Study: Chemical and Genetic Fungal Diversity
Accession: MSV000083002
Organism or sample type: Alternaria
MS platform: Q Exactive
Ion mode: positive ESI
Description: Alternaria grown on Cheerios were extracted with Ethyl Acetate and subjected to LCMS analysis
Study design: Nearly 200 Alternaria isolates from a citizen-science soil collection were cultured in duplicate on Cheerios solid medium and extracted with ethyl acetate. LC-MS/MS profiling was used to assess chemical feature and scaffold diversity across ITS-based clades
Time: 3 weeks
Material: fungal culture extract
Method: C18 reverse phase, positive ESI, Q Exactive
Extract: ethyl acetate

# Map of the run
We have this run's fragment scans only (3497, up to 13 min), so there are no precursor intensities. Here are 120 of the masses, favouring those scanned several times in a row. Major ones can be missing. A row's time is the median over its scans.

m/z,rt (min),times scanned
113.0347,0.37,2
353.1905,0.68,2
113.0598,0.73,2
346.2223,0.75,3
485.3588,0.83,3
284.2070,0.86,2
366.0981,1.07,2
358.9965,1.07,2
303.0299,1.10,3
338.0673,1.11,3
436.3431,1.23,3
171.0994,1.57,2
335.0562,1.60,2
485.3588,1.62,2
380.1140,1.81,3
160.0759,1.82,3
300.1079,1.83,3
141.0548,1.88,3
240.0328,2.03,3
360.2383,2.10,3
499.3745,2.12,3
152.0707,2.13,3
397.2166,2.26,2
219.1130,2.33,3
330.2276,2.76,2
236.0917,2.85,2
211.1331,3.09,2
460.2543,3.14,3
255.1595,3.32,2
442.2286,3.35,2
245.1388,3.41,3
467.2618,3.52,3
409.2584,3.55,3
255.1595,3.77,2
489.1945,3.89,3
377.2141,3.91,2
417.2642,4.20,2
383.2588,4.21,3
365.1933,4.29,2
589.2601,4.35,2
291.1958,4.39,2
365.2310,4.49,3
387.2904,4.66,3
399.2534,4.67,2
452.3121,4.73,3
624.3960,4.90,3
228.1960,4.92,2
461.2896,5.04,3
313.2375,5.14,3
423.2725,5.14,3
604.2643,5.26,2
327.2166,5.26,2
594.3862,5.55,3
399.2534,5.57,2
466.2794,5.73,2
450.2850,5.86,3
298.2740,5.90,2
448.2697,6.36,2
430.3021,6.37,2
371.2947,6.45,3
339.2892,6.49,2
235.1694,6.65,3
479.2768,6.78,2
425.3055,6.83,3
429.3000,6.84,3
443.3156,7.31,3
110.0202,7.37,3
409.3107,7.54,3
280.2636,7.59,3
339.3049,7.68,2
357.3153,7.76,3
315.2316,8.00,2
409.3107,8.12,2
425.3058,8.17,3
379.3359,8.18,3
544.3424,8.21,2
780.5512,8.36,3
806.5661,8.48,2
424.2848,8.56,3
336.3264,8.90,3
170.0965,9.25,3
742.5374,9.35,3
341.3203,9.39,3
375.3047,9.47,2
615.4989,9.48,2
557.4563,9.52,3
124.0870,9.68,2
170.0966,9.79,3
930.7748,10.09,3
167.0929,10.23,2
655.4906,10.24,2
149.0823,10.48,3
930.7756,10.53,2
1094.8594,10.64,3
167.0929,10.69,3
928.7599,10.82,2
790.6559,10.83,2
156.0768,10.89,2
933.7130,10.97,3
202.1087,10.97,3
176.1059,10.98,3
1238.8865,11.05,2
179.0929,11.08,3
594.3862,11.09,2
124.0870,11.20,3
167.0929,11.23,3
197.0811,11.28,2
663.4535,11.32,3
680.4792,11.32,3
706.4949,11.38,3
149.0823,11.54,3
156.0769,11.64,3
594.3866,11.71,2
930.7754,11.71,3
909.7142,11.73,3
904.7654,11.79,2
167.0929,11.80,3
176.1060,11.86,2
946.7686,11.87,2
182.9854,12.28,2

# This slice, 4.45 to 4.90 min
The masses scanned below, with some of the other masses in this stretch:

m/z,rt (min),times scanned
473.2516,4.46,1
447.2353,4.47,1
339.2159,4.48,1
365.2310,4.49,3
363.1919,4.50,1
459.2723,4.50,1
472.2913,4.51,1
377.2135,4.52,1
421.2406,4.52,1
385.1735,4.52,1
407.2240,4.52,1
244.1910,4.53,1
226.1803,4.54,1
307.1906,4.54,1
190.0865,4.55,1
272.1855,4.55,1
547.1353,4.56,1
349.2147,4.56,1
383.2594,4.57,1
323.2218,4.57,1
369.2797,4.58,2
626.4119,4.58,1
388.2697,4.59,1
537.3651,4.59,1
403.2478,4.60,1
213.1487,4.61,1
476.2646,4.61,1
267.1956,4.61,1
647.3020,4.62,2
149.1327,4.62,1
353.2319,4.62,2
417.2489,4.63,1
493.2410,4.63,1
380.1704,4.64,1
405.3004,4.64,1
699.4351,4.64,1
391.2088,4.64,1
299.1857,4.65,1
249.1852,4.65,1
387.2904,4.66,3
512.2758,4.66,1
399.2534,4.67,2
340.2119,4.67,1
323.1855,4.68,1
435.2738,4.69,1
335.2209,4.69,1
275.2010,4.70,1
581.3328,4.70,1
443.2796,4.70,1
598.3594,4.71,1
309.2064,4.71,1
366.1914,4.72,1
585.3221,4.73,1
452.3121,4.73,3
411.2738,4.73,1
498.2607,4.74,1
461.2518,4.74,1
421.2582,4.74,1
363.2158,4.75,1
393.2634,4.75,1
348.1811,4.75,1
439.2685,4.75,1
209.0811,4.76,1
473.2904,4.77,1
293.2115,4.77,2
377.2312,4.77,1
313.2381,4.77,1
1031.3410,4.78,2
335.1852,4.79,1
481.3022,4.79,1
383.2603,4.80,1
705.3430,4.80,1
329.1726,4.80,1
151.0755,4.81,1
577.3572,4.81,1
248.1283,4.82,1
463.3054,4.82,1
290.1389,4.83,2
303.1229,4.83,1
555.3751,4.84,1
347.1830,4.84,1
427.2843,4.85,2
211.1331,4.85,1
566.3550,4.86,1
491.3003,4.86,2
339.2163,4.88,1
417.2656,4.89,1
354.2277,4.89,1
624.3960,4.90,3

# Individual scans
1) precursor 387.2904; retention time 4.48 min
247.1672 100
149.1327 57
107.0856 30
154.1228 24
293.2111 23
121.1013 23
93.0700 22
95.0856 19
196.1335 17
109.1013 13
Tentative composition C25H39O3+. This scan alone may not settle the call.
Annotated peaks:
- m/z 293.2111 C18H29O3+ (C7H10 lost)
- m/z 149.1327 C11H17+
- m/z 109.1013 C8H13+
- m/z 107.0856 C8H11+
- m/z 95.0856 C7H11+
- m/z 93.0700 C7H9+

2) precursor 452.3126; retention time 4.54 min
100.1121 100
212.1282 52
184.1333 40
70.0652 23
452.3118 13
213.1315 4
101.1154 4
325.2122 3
C24H42N3O5+; most likely C24H41N3O5 as [M+H]+. No structure assigned. Class: Peptidomimetics.
Annotated peaks:
- m/z 452.3118 C24H42N3O5+ precursor
- m/z 212.1282 C11H18NO3+
- m/z 184.1333 C10H18NO2+
- m/z 100.1121 C6H14N+
- m/z 70.0652 C4H8N+

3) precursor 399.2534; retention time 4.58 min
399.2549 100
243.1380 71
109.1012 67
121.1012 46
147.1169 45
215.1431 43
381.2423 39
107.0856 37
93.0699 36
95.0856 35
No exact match. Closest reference: Iloprost, CC#CCC(C)C(O)C=CC1C(O)CC2CC(=CCCCC(=O)O)CC21 ([M+H-H2O]+ 343.2268), shifted by +56.0262 (+C3H4O). (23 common, 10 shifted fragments) Ion formula C25H35O4+. The formula is firmer than the structure.
Annotated peaks:
- m/z 399.2549 C25H35O4+ precursor
- m/z 381.2423 C25H33O3+ (H2O lost)
- m/z 243.1380 C16H19O2+
- m/z 215.1431 C15H19O+
- m/z 147.1169 C11H15+
- m/z 109.1012 C8H13+
- m/z 107.0856 C8H11+
- m/z 95.0856 C7H11+
- m/z 93.0699 C7H9+

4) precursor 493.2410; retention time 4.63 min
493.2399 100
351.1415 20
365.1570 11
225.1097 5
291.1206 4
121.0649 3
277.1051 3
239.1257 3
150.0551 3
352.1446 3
Tentative composition C24H38NaO9+.
Annotated peaks:
- m/z 493.2399 C24H38NaO9+ precursor
- m/z 365.1570 C17H26NaO7+
- m/z 351.1415 C16H24NaO7+
- m/z 291.1206 C14H20NaO5+
- m/z 277.1051 C13H18NaO5+
- m/z 239.1257 C11H20NaO4+
- m/z 225.1097 C10H18NaO4+
- m/z 121.0649 C8H9O+

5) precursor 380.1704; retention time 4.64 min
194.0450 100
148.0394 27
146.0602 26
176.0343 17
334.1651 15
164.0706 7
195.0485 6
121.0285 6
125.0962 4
Composition C19H26NO7+; not identified further.
Annotated peaks:
- m/z 334.1651 C18H24NO5+ (CH2O2 lost)
- m/z 194.0450 C9H8NO4+
- m/z 176.0343 C9H6NO3+
- m/z 164.0706 C9H10NO2+
- m/z 148.0394 C8H6NO2+
- m/z 146.0602 C9H8NO+
- m/z 125.0962 C8H13O+
- m/z 121.0285 C7H5O2+

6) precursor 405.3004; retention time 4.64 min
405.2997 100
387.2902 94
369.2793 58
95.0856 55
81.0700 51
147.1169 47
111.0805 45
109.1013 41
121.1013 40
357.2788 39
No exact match. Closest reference: 9-acetyl-17-hydroxy-10,14-dimethyl-20-oxahexacyclo[11.9.0.0<2,10>.0<4,9>.0<14, 19>.0<19,21>]docosane, CC(=O)C12CCCCC1CC1C3CC4OC45CC(O)CCC5(C)C3CCC12C ([M+H]+ 387.2894), shifted by +18.0106 (+H2O). 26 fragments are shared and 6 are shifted. That gives C25H41O4+. The formula is firmer than the structure.
Annotated peaks:
- m/z 405.2997 C25H41O4+ precursor
- m/z 387.2902 C25H39O3+ (H2O lost)
- m/z 369.2793 C25H37O2+ (2 H2O lost)
- m/z 147.1169 C11H15+
- m/z 111.0805 C7H11O+
- m/z 109.1013 C8H13+
- m/z 95.0856 C7H11+
- m/z 81.0700 C6H9+

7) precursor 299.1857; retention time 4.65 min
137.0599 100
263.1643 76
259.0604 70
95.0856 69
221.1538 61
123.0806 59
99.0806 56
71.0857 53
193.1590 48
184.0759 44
Neutral losses: 2 H2O to 263.1643. Low-mass fragments fit 137.0599 C8H9O2+, 123.0806 C8H11O+, 99.0806 C6H11O+, 95.0856 C7H11+, 71.0857 C5H11+.

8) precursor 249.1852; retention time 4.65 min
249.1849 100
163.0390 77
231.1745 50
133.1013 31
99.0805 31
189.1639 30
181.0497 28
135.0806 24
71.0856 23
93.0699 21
Composition C16H25O2+; not identified further.
Annotated peaks:
- m/z 249.1849 C16H25O2+ precursor
- m/z 231.1745 C16H23O+ (H2O lost)
- m/z 189.1639 C14H21+ (C2H4O2 lost)
- m/z 135.0806 C9H11O+
- m/z 99.0805 C6H11O+
- m/z 93.0699 C7H9+
- m/z 71.0856 C5H11+

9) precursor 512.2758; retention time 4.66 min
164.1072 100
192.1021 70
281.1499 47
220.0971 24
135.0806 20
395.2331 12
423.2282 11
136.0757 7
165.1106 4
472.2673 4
C28H38N3O6+; most likely C28H37N3O6 as [M+H]+. No structure assigned. Class: Carboxylic acids and derivatives.
Annotated peaks:
- m/z 423.2282 C25H31N2O4+ (C3H7NO2 lost)
- m/z 395.2331 C24H31N2O3+
- m/z 281.1499 C14H21N2O4+
- m/z 220.0971 C12H14NO3+
- m/z 192.1021 C11H14NO2+
- m/z 164.1072 C10H14NO+
- m/z 136.0757 C8H10NO+
- m/z 135.0806 C9H11O+

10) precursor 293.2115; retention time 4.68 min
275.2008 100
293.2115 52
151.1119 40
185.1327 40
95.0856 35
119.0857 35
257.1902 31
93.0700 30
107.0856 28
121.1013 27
Composition C18H29O3+; not identified further.
Annotated peaks:
- m/z 293.2115 C18H29O3+ precursor
- m/z 275.2008 C18H27O2+ (H2O lost)
- m/z 257.1902 C18H25O+ (2 H2O lost)
- m/z 151.1119 C10H15O+
- m/z 119.0857 C9H11+
- m/z 107.0856 C8H11+
- m/z 95.0856 C7H11+
- m/z 93.0700 C7H9+

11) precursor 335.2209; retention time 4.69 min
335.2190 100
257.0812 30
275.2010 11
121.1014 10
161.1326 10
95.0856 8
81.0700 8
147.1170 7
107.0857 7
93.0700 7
Neutral losses: C2H4O2 to 275.2010. Low-mass fragments fit 161.1326 C12H17+, 147.1170 C11H15+, 107.0857 C8H11+, 95.0856 C7H11+, 93.0700 C7H9+, 81.0700 C6H9+.

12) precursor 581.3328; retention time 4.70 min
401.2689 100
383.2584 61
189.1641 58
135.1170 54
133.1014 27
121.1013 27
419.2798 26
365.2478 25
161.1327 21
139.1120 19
C31H49O10+; most likely C31H48O10 as [M+H]+. No structure assigned.
Annotated peaks:
- m/z 419.2798 C25H39O5+
- m/z 401.2689 C25H37O4+
- m/z 383.2584 C25H35O3+
- m/z 189.1641 C14H21+
- m/z 161.1327 C12H17+
- m/z 139.1120 C9H15O+
- m/z 135.1170 C10H15+

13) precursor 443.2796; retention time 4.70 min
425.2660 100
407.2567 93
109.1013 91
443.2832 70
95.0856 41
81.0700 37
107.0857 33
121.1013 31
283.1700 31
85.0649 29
Low-mass fragments fit 109.1013 C8H13+, 107.0857 C8H11+, 95.0856 C7H11+, 85.0649 C5H9O+, 81.0700 C6H9+.

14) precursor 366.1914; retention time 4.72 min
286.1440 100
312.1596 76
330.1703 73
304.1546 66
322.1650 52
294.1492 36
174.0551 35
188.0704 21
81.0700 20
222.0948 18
C19H28NO6+; most likely C19H27NO6 as [M+H]+. No structure assigned.
Annotated peaks:
- m/z 330.1703 C19H24NO4+ (2 H2O lost)
- m/z 322.1650 C17H24NO5+ (C2H4O lost)
- m/z 312.1596 C19H22NO3+ (3 H2O lost)
- m/z 304.1546 C17H22NO4+ (C2H6O2 lost)
- m/z 294.1492 C19H20NO2+
- m/z 286.1440 C17H20NO3+
- m/z 188.0704 C11H10NO2+
- m/z 174.0551 C10H8NO2+
- m/z 81.0700 C6H9+

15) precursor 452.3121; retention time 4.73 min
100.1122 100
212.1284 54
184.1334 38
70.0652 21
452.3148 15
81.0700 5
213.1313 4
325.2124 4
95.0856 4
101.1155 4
C24H42N3O5+; most likely C24H41N3O5 as [M+H]+. No structure assigned. Class: Peptidomimetics.
Annotated peaks:
- m/z 452.3148 C24H42N3O5+ precursor
- m/z 325.2124 C17H29N2O4+
- m/z 212.1284 C11H18NO3+
- m/z 184.1334 C10H18NO2+
- m/z 100.1122 C6H14N+
- m/z 81.0700 C6H9+
- m/z 70.0652 C4H8N+

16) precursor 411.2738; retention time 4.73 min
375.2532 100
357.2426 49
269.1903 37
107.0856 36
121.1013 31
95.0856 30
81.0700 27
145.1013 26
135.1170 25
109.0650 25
Tentative composition C23H39O6+.
Annotated peaks:
- m/z 375.2532 C23H35O4+ (2 H2O lost)
- m/z 357.2426 C23H33O3+ (3 H2O lost)
- m/z 145.1013 C11H13+
- m/z 135.1170 C10H15+
- m/z 109.0650 C7H9O+
- m/z 107.0856 C8H11+
- m/z 95.0856 C7H11+
- m/z 81.0700 C6H9+

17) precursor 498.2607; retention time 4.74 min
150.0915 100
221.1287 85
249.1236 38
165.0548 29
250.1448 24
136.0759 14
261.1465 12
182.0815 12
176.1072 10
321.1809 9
C27H36N3O6+; most likely C27H35N3O6 as [M+H]+. No structure assigned. Class: Polypeptides.
Annotated peaks:
- m/z 321.1809 C17H25N2O4+
- m/z 261.1465 C14H19N3O2+•
- m/z 250.1448 C14H20NO3+
- m/z 249.1236 C13H17N2O3+
- m/z 221.1287 C12H17N2O2+
- m/z 182.0815 C9H12NO3+
- m/z 176.1072 C11H14NO+
- m/z 165.0548 C9H9O3+
- m/z 150.0915 C9H12NO+
- m/z 136.0759 C8H10NO+
Possible structures for C27H35N3O6 [M+H]+ (probability):
- COc1ccc(CC(N)C(=O)NC(C)C(=O)NC(Cc2ccc(OCC=C(C)C)cc2)C(=O)O)cc1 (in silico), p=11%
- none of these, p=89%

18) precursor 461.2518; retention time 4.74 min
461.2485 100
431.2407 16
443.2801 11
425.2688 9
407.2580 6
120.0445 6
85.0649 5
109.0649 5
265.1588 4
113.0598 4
Neutral losses: CH2O to 431.2407. Low-mass fragments fit 113.0598 C6H9O2+, 109.0649 C7H9O+, 85.0649 C5H9O+.

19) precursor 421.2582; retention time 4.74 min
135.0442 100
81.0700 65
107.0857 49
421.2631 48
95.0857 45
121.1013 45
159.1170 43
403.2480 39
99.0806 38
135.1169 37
Tentative composition C24H37O6+.
Annotated peaks:
- m/z 421.2631 C24H37O6+ precursor
- m/z 403.2480 C24H35O5+ (H2O lost)
- m/z 159.1170 C12H15+
- m/z 135.1169 C10H15+
- m/z 135.0442 C8H7O2+
- m/z 107.0857 C8H11+
- m/z 99.0806 C6H11O+
- m/z 95.0857 C7H11+
- m/z 81.0700 C6H9+

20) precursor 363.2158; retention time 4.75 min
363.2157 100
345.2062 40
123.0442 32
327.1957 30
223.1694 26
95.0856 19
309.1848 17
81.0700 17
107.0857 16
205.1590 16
Precursor ion composition C21H31O5+; no structure assigned.
Annotated peaks:
- m/z 363.2157 C21H31O5+ precursor
- m/z 345.2062 C21H29O4+ (H2O lost)
- m/z 327.1957 C21H27O3+ (2 H2O lost)
- m/z 309.1848 C21H25O2+ (3 H2O lost)
- m/z 223.1694 C14H23O2+
- m/z 205.1590 C14H21O+
- m/z 123.0442 C7H7O2+
- m/z 107.0857 C8H11+
- m/z 95.0856 C7H11+
- m/z 81.0700 C6H9+

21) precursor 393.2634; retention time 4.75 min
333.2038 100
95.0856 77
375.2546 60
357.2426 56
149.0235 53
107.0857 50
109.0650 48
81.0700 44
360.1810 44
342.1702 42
Tentative composition C23H37O5+.
Annotated peaks:
- m/z 375.2546 C23H35O4+ (H2O lost)
- m/z 357.2426 C23H33O3+ (2 H2O lost)
- m/z 149.0235 C8H5O3+
- m/z 109.0650 C7H9O+
- m/z 107.0857 C8H11+
- m/z 95.0856 C7H11+
- m/z 81.0700 C6H9+

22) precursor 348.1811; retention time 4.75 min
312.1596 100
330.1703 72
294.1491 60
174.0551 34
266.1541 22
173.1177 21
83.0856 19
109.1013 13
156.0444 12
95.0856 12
Elutes with scan 14, and the two masses fit one molecule, C19H27NO6, as [M+H]+ there and [M+H-H2O]+ here. That would make the ion C19H26NO5+.
Annotated peaks:
- m/z 330.1703 C19H24NO4+ (H2O lost)
- m/z 312.1596 C19H22NO3+ (2 H2O lost)
- m/z 294.1491 C19H20NO2+ (3 H2O lost)
- m/z 266.1541 C18H20NO+
- m/z 174.0551 C10H8NO2+
- m/z 173.1177 C9H17O3+
- m/z 156.0444 C10H6NO+
- m/z 109.1013 C8H13+
- m/z 95.0856 C7H11+
- m/z 83.0856 C6H11+

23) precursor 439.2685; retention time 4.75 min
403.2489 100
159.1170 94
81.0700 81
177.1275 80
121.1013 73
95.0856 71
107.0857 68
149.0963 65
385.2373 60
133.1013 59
C24H39O7+; most likely C24H38O7 as [M+H]+. No structure assigned.
Annotated peaks:
- m/z 403.2489 C24H35O5+ (2 H2O lost)
- m/z 385.2373 C24H33O4+ (3 H2O lost)
- m/z 177.1275 C12H17O+
- m/z 159.1170 C12H15+
- m/z 149.0963 C10H13O+
- m/z 107.0857 C8H11+
- m/z 95.0856 C7H11+
- m/z 81.0700 C6H9+

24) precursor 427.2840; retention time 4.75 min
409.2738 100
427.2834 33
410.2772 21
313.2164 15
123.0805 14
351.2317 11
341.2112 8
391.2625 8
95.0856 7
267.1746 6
Composition C27H39O4+; not identified further.
Annotated peaks:
- m/z 427.2834 C27H39O4+ precursor
- m/z 409.2738 C27H37O3+ (H2O lost)
- m/z 391.2625 C27H35O2+ (2 H2O lost)
- m/z 351.2317 C24H31O2+ (C3H8O2 lost)
- m/z 341.2112 C22H29O3+ (C5H10O lost)
- m/z 313.2164 C21H29O2+
- m/z 267.1746 C19H23O+
- m/z 123.0805 C8H11O+
- m/z 95.0856 C7H11+

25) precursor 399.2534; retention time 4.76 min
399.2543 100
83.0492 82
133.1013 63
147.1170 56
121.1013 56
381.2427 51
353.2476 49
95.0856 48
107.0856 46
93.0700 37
Composition C25H35O4+; not identified further.
Annotated peaks:
- m/z 399.2543 C25H35O4+ precursor
- m/z 381.2427 C25H33O3+ (H2O lost)
- m/z 353.2476 C24H33O2+ (CH2O2 lost)
- m/z 147.1170 C11H15+
- m/z 107.0856 C8H11+
- m/z 95.0856 C7H11+
- m/z 93.0700 C7H9+
- m/z 83.0492 C5H7O+

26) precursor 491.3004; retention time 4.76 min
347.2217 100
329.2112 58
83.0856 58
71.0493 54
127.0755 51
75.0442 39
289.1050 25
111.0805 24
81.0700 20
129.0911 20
Tentative composition C28H43O7+.
Annotated peaks:
- m/z 347.2217 C21H31O4+
- m/z 329.2112 C21H29O3+
- m/z 129.0911 C7H13O2+
- m/z 127.0755 C7H11O2+
- m/z 111.0805 C7H11O+
- m/z 83.0856 C6H11+
- m/z 81.0700 C6H9+
- m/z 75.0442 C3H7O2+
- m/z 71.0493 C4H7O+

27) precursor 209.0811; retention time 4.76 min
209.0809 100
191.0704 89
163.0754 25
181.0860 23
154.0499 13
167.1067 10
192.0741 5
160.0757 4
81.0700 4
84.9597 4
C11H13O4+; most likely C11H12O4 as [M+H]+. No structure assigned.
Annotated peaks:
- m/z 209.0809 C11H13O4+ precursor
- m/z 191.0704 C11H11O3+ (H2O lost)
- m/z 181.0860 C10H13O3+ (CO lost)
- m/z 163.0754 C10H11O2+ (CH2O2 lost)
- m/z 81.0700 C6H9+
Possible structures for C11H12O4 [M+H]+ (probability):
- 6-Methoxymellein, COc1cc(O)c2c(c1)CC(C)OC2=O, p=6%
- Monaschromone, Cc1c(O)cc2c(c1O)C(=O)OC(C)C2, p=4%
- 2,4-dihydroxy-3-methyl-6-(2-oxopropyl)benzaldehyde, CC(=O)Cc1cc(O)c(C)c(O)c1C=O, p=3%
- none of these, p=87%

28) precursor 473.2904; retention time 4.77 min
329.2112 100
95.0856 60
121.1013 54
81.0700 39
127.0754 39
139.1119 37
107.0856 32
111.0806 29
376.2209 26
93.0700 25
Tentative composition C28H41O6+.
Annotated peaks:
- m/z 329.2112 C21H29O3+
- m/z 139.1119 C9H15O+
- m/z 127.0754 C7H11O2+
- m/z 111.0806 C7H11O+
- m/z 107.0856 C8H11+
- m/z 95.0856 C7H11+
- m/z 93.0700 C7H9+
- m/z 81.0700 C6H9+

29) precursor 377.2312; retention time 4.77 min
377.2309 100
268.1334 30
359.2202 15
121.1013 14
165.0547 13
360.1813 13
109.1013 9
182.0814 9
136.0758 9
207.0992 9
Tentative composition C22H33O5+. This scan alone may not settle the call.

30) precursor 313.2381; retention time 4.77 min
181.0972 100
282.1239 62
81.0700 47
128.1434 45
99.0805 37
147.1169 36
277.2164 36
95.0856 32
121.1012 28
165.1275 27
Tentative composition C18H33O4+. Class: Fatty Acyls.
Annotated peaks:
- m/z 277.2164 C18H29O2+ (2 H2O lost)
- m/z 165.1275 C11H17O+
- m/z 147.1169 C11H15+
- m/z 99.0805 C6H11O+
- m/z 95.0856 C7H11+
- m/z 81.0700 C6H9+

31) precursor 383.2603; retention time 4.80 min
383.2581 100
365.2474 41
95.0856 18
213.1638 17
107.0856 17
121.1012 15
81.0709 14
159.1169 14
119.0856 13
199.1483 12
Tentative composition C25H35O3+.
Annotated peaks:
- m/z 383.2581 C25H35O3+ precursor
- m/z 365.2474 C25H33O2+ (H2O lost)
- m/z 213.1638 C16H21+
- m/z 199.1483 C15H19+
- m/z 159.1169 C12H15+
- m/z 119.0856 C9H11+
- m/z 107.0856 C8H11+
- m/z 95.0856 C7H11+
- m/z 81.0709 C6H9+

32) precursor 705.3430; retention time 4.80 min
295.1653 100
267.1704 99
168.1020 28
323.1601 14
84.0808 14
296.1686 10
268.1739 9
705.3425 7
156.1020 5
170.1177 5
Low-mass fragments fit 170.1177 C9H16NO2+, 156.1020 C8H14NO2+, 84.0808 C5H10N+.

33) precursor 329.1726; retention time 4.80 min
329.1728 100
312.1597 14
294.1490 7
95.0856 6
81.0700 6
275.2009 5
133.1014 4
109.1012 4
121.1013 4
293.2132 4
C18H26NaO4+; most likely C18H26O4 as [M+Na]+. No structure assigned. This scan alone may not settle the call.
Annotated peaks:
- m/z 329.1728 C18H26NaO4+ precursor
- m/z 109.1012 C8H13+
- m/z 95.0856 C7H11+
- m/z 81.0700 C6H9+

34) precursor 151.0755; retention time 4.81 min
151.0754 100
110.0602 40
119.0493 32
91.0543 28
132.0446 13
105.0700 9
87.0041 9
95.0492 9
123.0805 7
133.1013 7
Composition C9H11O2+; not identified further.
Annotated peaks:
- m/z 151.0754 C9H11O2+ precursor
- m/z 123.0805 C8H11O+ (CO lost)
- m/z 119.0493 C8H7O+ (CH4O lost)
- m/z 105.0700 C8H9+ (CH2O2 lost)
- m/z 95.0492 C6H7O+ (C3H4O lost)
- m/z 91.0543 C7H7+ (C2H4O2 lost)
Possible structures (probability):
- 2-Methoxy-4-vinylphenol, C=Cc1ccc(O)c(OC)c1 as [M+H]+, p=8%
- 4-(1-hydroxyethyl)-2-methoxyphenol, COc1cc(C(C)O)ccc1O as [M+H-H2O]+, p=5%
- none of these, p=87%

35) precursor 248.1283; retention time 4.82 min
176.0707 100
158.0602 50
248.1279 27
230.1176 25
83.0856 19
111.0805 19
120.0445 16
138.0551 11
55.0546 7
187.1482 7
Composition C14H18NO3+; not identified further.
Annotated peaks:
- m/z 248.1279 C14H18NO3+ precursor
- m/z 230.1176 C14H16NO2+ (H2O lost)
- m/z 176.0707 C10H10NO2+ (C4H8O lost)
- m/z 158.0602 C10H8NO+ (C4H10O2 lost)
- m/z 138.0551 C7H8NO2+
- m/z 120.0445 C7H6NO+
- m/z 111.0805 C7H11O+
- m/z 83.0856 C6H11+
- m/z 55.0546 C4H7+

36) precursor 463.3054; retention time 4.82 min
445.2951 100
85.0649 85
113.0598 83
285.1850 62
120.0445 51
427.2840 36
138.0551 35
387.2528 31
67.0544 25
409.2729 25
C27H43O6+; most likely C27H42O6 as [M+H]+. No structure assigned. Class: Steroids and steroid derivatives.
Annotated peaks:
- m/z 445.2951 C27H41O5+ (H2O lost)
- m/z 427.2840 C27H39O4+ (2 H2O lost)
- m/z 409.2729 C27H37O3+ (3 H2O lost)
- m/z 387.2528 C24H35O4+ (C3H8O2 lost)
- m/z 285.1850 C19H25O2+
- m/z 113.0598 C6H9O2+
- m/z 85.0649 C5H9O+
- m/z 67.0544 C5H7+

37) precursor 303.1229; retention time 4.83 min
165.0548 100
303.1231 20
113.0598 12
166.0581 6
C17H19O5+; most likely C17H18O5 as [M+H]+. No structure assigned.
Annotated peaks:
- m/z 303.1231 C17H19O5+ precursor
- m/z 165.0548 C9H9O3+
- m/z 113.0598 C6H9O2+

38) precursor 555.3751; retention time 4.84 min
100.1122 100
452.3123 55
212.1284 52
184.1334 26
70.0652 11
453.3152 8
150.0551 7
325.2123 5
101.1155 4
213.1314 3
C28H51N4O7+; most likely C28H50N4O7 as [M+H]+. No structure assigned.
Annotated peaks:
- m/z 452.3123 C24H42N3O5+
- m/z 325.2123 C17H29N2O4+
- m/z 212.1284 C11H18NO3+
- m/z 184.1334 C10H18NO2+
- m/z 150.0551 C8H8NO2+
- m/z 100.1122 C6H14N+
- m/z 70.0652 C4H8N+

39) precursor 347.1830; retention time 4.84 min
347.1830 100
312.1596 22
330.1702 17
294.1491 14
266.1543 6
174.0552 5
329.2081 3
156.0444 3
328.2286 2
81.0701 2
Composition C18H28NaO5+; not identified further. Another ion of the same compound would help confirm this.

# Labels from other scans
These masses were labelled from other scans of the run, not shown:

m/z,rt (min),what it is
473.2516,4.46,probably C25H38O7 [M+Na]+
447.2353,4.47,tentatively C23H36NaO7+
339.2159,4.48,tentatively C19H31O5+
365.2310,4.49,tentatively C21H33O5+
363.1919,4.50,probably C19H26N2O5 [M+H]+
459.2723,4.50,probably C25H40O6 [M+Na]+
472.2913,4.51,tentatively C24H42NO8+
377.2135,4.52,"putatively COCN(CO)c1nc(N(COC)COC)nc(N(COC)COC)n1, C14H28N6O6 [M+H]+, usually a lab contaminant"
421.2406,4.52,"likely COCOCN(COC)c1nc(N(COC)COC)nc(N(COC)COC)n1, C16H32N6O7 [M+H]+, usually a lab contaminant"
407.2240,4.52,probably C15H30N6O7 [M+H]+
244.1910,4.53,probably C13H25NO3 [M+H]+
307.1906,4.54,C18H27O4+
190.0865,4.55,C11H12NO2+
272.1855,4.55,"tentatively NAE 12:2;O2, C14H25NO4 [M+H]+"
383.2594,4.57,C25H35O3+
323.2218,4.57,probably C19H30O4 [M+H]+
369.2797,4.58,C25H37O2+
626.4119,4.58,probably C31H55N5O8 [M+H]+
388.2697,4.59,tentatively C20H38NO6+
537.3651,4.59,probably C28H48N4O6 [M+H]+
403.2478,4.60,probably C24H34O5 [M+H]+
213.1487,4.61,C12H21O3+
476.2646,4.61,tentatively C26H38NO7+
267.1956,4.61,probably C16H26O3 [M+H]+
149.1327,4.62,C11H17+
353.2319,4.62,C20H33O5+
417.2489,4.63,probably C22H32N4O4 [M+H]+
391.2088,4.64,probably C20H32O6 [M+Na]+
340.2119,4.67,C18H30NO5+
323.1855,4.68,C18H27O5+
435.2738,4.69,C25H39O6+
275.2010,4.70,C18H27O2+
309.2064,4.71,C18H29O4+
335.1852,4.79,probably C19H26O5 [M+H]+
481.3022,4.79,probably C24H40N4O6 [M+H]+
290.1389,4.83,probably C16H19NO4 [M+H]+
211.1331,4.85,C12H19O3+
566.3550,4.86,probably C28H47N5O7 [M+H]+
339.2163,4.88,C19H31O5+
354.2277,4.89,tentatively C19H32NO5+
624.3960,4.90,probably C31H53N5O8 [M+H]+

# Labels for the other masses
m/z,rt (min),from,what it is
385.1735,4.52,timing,probably [M+Na]+ of the molecule that gives 363.1919 (C19H26N2O5)
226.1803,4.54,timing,probably [M+H-H2O]+ of the molecule that gives 244.1910 (C13H25NO3)
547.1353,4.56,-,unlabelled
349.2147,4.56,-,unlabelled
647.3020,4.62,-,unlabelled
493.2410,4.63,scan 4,tentatively C24H38NaO9+
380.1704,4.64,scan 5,C19H26NO7+
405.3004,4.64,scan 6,C25H41O4+
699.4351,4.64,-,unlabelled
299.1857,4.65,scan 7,unlabelled
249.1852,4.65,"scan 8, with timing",probably [M+H-H2O]+ of the molecule that gives 267.1956 (C16H26O3)
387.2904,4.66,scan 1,tentatively C25H39O3+
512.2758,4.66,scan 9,probably C28H37N3O6 [M+H]+
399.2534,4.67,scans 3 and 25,C25H35O4+
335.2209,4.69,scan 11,unlabelled
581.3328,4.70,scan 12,probably C31H48O10 [M+H]+
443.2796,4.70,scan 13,unlabelled
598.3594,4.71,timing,probably [M+NH4]+ of the molecule that gives 581.3328 (C31H48O10)
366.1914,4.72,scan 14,probably C19H27NO6 [M+H]+
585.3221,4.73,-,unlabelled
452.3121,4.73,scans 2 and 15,probably C24H41N3O5 [M+H]+
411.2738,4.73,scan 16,tentatively C23H39O6+
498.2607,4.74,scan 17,probably C27H35N3O6 [M+H]+
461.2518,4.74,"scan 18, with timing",probably [M+Na]+ of the molecule that gives 439.2685 (C24H38O7)
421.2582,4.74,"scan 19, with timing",probably [M+H-H2O]+ of the molecule that gives 439.2685 (C24H38O7)
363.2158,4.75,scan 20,C21H31O5+
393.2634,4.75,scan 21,tentatively C23H37O5+
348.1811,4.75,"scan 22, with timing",probably [M+H-H2O]+ of the molecule that gives 366.1914 (C19H27NO6)
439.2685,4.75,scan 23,probably C24H38O7 [M+H]+
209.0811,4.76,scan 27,probably C11H12O4 [M+H]+
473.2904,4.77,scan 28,tentatively C28H41O6+
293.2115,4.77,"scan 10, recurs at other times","C18H29O3+ (perhaps background, or a peak's tail)"
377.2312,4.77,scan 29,tentatively C22H33O5+
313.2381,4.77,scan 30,tentatively C18H33O4+
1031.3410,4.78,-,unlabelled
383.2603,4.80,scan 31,tentatively C25H35O3+
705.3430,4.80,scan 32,unlabelled
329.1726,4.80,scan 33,probably C18H26O4 [M+Na]+
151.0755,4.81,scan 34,C9H11O2+
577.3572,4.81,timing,probably [M+Na]+ of the molecule that gives 555.3751 (C28H50N4O7)
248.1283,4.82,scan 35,C14H18NO3+
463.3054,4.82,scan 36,probably C27H42O6 [M+H]+
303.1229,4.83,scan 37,probably C17H18O5 [M+H]+
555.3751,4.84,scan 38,probably C28H50N4O7 [M+H]+
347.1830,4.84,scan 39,probably C18H28NaO5+
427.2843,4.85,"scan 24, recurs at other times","C27H39O4+ (perhaps background, or a peak's tail)"
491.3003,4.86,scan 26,tentatively C28H43O7+
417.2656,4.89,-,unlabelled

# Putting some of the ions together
- At 4.50 min, 2 masses probably come from one molecule, C19H26N2O5: 363.1919 [M+H]+ and 385.1735 [M+Na]+.
- At 4.53 min, 2 masses probably come from one molecule, C13H25NO3: 244.1910 [M+H]+ and 226.1803 [M+H-H2O]+.
- At 4.61 min, 2 masses probably come from one molecule, C16H26O3: 267.1956 [M+H]+ and 249.1852 [M+H-H2O]+.
- At 4.70 min, 2 masses probably come from one molecule, C31H48O10: 581.3328 [M+H]+ and 598.3594 [M+NH4]+.
- At 4.72 min, 2 masses probably come from one molecule, C19H27NO6: 366.1914 [M+H]+ and 348.1811 [M+H-H2O]+.
- At 4.75 min, 3 masses probably come from one molecule, C24H38O7: 439.2685 [M+H]+, 461.2518 [M+Na]+ and 421.2582 [M+H-H2O]+.
- At 4.84 min, 2 masses probably come from one molecule, C28H50N4O7: 555.3751 [M+H]+ and 577.3572 [M+Na]+.